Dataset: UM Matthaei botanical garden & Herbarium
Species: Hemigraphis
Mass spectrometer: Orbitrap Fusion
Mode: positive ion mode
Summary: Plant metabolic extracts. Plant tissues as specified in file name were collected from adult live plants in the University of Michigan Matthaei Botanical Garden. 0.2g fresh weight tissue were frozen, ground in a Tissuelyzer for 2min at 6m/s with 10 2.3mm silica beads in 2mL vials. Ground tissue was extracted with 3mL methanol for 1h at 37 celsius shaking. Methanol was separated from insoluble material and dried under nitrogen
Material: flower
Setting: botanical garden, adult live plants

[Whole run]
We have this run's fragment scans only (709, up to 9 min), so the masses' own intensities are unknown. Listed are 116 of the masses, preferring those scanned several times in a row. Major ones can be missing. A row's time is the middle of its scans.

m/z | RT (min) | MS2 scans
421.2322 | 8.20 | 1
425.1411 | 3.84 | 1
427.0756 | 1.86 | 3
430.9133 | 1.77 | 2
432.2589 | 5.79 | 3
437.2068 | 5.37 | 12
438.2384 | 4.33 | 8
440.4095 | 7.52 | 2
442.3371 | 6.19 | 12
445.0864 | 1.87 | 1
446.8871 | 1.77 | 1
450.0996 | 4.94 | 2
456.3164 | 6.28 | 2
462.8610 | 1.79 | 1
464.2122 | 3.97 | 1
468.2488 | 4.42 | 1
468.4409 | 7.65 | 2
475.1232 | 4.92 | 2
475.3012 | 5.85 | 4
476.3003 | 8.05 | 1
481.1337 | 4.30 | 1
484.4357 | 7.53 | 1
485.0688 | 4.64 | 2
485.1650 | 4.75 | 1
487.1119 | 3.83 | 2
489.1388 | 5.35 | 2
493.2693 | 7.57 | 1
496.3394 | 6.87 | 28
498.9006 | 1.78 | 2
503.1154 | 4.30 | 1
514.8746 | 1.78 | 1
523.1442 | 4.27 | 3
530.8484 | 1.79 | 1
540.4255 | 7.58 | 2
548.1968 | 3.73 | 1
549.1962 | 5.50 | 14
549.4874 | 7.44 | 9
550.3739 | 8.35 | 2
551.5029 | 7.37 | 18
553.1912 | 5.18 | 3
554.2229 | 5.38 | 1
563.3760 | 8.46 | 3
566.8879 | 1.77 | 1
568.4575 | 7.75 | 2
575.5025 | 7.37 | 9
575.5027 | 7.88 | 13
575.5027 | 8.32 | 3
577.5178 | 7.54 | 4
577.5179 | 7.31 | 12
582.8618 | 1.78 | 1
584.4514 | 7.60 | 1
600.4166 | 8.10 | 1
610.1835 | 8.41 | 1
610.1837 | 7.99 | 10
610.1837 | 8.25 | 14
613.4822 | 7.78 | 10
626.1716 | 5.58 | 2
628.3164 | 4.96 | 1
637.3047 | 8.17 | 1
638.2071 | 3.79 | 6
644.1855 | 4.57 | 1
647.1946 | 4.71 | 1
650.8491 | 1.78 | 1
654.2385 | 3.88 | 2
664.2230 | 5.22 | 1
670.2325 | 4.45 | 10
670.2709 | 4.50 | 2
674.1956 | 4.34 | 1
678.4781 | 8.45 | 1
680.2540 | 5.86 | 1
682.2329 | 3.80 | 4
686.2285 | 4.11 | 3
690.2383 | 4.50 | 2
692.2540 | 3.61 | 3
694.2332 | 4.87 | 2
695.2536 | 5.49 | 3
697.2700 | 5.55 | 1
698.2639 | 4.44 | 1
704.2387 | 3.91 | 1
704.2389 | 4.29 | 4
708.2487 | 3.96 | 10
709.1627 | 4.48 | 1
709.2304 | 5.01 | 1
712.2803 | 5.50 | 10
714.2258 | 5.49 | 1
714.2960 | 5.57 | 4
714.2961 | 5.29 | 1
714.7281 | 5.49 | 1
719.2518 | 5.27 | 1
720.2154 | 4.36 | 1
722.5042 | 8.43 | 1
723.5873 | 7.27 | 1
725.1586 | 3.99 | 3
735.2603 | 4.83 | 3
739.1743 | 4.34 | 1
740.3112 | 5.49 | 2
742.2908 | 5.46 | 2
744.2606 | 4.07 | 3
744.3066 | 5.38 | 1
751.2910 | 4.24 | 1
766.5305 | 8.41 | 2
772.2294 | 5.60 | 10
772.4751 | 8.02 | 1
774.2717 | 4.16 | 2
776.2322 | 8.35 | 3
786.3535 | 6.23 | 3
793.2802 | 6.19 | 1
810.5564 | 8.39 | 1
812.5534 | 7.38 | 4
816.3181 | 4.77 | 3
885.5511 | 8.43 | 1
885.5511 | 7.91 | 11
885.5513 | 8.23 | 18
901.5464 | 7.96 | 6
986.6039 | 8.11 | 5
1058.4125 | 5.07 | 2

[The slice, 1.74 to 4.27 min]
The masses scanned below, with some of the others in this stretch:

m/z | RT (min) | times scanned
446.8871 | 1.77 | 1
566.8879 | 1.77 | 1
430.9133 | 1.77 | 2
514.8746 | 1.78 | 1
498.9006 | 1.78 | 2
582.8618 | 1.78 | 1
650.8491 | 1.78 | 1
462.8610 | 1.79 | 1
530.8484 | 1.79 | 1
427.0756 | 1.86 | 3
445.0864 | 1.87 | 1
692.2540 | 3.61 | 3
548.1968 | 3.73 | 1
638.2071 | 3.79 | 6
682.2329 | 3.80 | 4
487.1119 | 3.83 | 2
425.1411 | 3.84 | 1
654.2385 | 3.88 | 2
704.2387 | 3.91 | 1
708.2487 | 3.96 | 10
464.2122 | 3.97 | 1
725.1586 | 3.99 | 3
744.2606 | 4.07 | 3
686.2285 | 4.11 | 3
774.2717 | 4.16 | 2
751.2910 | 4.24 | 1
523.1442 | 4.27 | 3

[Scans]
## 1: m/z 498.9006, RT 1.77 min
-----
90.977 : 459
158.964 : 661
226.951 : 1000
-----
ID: Reads as salt cluster ion. Estimated probability 0.96.

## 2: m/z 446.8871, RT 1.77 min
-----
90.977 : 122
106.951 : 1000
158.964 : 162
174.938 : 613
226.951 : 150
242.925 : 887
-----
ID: Reads as inorganic or metal-containing ion. Estimated probability 0.80.

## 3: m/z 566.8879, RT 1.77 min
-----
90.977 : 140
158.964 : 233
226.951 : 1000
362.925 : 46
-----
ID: Reads as salt cluster ion. Estimated probability 0.80.

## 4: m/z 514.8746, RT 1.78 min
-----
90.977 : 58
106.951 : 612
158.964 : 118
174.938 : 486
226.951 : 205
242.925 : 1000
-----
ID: Reads as inorganic or metal-containing ion. Estimated probability 0.80.

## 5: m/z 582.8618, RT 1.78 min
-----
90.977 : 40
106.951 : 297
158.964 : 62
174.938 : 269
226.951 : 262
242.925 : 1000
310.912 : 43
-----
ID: Reads as inorganic or metal-containing ion. Estimated probability 0.80.

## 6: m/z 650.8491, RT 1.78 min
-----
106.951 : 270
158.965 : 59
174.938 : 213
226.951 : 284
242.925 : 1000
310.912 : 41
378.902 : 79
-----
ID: Reads as inorganic or metal-containing ion. Estimated probability 0.80.

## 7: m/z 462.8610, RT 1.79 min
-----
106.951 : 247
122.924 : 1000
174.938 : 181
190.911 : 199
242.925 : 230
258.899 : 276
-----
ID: Reads as inorganic or metal-containing ion. Estimated probability 0.80.

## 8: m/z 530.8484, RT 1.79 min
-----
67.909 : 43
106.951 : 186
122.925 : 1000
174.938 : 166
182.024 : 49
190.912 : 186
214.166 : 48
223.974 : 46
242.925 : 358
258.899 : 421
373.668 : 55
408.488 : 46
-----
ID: Reads as inorganic or metal-containing ion. Estimated probability 0.80.

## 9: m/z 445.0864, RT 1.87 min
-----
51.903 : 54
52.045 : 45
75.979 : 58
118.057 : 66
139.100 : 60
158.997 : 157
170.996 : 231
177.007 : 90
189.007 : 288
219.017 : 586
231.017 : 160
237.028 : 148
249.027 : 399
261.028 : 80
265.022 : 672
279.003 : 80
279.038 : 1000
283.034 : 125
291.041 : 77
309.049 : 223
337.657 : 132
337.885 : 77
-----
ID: Precursor loses C6H10O5 to 283.034, C6H12O6 to 265.022.

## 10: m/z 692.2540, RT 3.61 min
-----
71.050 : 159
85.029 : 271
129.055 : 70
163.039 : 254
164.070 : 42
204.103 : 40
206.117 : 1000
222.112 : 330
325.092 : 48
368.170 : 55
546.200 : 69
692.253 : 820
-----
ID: Tentative formulas, best first: C33H42NO15+ 0.59. If C33H42NO15+: assigned ions: 546.200 C27H32NO11+, 368.170 C18H26NO7+, 325.092 C15H17O8+, 222.112 C12H16NO3+, 206.117 C12H16NO2+, 204.103 C12H14NO2+, 164.070 C9H10NO2+, 129.055 C6H9O3+, 85.029 C4H5O2+, 71.050 C4H7O+.

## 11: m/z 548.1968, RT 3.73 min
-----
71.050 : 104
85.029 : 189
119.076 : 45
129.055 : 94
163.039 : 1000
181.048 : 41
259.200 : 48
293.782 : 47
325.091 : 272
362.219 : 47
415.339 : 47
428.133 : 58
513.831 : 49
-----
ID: Ion formula probably C23H34NO14+. Estimated probability 0.54.
Peak formulas, by exact mass:
71.050: C4H7O+
85.029: C4H5O2+
129.055: C6H9O3+
325.091: C15H17O8+
428.133: C22H22NO8+

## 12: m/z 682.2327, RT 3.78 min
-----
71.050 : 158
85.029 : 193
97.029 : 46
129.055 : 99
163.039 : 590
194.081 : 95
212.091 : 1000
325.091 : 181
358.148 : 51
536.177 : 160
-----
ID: C31H40NO16+; most likely C31H39NO16 as [M+H]+. No structure assigned. Estimated probability 0.86.
Peak formulas, by exact mass:
71.050: C4H7O+
85.029: C4H5O2+
97.029: C5H5O2+
129.055: C6H9O3+
194.081: C10H12NO3+
212.091: C10H14NO4+
325.091: C15H17O8+
358.148: C16H24NO8+
536.177: C25H30NO12+

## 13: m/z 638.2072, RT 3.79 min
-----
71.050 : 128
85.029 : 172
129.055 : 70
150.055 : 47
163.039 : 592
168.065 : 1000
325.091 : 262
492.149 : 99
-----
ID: C29H36NO15+; most likely C29H35NO15 as [M+H]+. No structure assigned. Estimated probability 0.89.
Peak formulas, by exact mass:
71.050: C4H7O+
85.029: C4H5O2+
129.055: C6H9O3+
150.055: C8H8NO2+
168.065: C8H10NO3+
325.091: C15H17O8+
492.149: C23H26NO11+

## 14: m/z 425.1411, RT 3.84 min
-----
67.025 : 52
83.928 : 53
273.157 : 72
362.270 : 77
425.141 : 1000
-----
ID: Ion formula probably C18H26NaO10+. This scan alone may not settle the call.

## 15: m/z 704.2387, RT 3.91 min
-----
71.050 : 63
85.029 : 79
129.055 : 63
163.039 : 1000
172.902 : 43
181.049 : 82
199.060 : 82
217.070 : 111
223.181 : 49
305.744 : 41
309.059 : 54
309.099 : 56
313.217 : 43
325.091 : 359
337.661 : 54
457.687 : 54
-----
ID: Ion formula probably C30H42NO18+. Estimated probability 0.77.
Peak formulas, by exact mass:
71.050: C4H7O+
85.029: C4H5O2+
129.055: C6H9O3+
181.049: C9H9O4+
199.060: C9H11O5+
217.070: C9H13O6+
309.099: C15H17O7+
313.217: C21H29O2+
325.091: C15H17O8+

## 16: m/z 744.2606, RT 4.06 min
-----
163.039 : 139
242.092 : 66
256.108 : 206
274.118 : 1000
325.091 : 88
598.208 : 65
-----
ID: Tentative formulas, best first: C35H42N3O15+ 0.11.

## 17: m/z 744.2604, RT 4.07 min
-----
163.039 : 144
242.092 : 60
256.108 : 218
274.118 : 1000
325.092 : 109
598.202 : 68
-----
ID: Tentative formulas, best first: C35H42N3O15+ 0.12.

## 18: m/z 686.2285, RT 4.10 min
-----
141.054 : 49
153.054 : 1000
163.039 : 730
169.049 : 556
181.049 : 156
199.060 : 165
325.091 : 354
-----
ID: C30H40NO17+; most likely C30H36O17 as [M+NH4]+. No structure assigned. Estimated probability 0.71.
Peak formulas, by exact mass:
141.054: C7H9O3+
153.054: C8H9O3+
169.049: C8H9O4+
181.049: C9H9O4+
199.060: C9H11O5+
325.091: C15H17O8+

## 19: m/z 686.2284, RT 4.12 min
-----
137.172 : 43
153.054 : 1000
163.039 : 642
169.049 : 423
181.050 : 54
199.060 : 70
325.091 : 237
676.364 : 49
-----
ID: C30H40NO17+; most likely C30H36O17 as [M+NH4]+. No structure assigned. Estimated probability 0.71.
Peak formulas, by exact mass:
153.054: C8H9O3+
169.049: C8H9O4+
181.050: C9H9O4+
199.060: C9H11O5+
325.091: C15H17O8+

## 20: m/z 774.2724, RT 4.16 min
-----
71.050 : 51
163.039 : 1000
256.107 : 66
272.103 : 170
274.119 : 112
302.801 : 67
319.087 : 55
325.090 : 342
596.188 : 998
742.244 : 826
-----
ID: Precursor loses CH4O to 742.244. By mass alone: 71.050 C4H7O+.

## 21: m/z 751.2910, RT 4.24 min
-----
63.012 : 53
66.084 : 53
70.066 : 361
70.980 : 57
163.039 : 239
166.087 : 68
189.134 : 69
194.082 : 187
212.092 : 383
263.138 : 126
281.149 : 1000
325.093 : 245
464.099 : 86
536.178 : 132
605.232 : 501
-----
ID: Precursor loses C6H10O4 to 605.232. By mass alone: 70.066 C4H8N+.

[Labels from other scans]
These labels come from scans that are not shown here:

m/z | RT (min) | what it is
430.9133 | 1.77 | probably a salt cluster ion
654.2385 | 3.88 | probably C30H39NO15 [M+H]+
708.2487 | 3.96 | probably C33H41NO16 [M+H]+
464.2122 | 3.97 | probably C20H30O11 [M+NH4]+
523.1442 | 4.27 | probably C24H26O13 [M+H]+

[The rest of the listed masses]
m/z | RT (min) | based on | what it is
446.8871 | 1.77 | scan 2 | probably an inorganic or metal-containing ion
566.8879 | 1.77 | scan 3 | probably a salt cluster ion
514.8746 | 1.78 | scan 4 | probably an inorganic or metal-containing ion
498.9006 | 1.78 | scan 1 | probably a salt cluster ion
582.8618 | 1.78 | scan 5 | probably an inorganic or metal-containing ion
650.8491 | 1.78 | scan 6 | probably an inorganic or metal-containing ion
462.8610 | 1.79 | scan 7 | probably an inorganic or metal-containing ion
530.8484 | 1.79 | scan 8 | probably an inorganic or metal-containing ion
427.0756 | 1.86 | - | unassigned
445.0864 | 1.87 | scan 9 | unassigned
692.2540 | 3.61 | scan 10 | unassigned
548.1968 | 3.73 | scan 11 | tentatively C23H34NO14+
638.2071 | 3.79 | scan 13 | probably C29H35NO15 [M+H]+
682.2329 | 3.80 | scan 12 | probably C31H39NO16 [M+H]+
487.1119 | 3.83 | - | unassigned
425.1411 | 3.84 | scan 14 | tentatively C18H26NaO10+
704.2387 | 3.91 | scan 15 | tentatively C30H42NO18+
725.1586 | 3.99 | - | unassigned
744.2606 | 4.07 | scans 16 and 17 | unassigned
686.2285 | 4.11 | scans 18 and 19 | probably C30H36O17 [M+NH4]+
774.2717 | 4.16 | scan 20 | unassigned
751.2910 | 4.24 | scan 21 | unassigned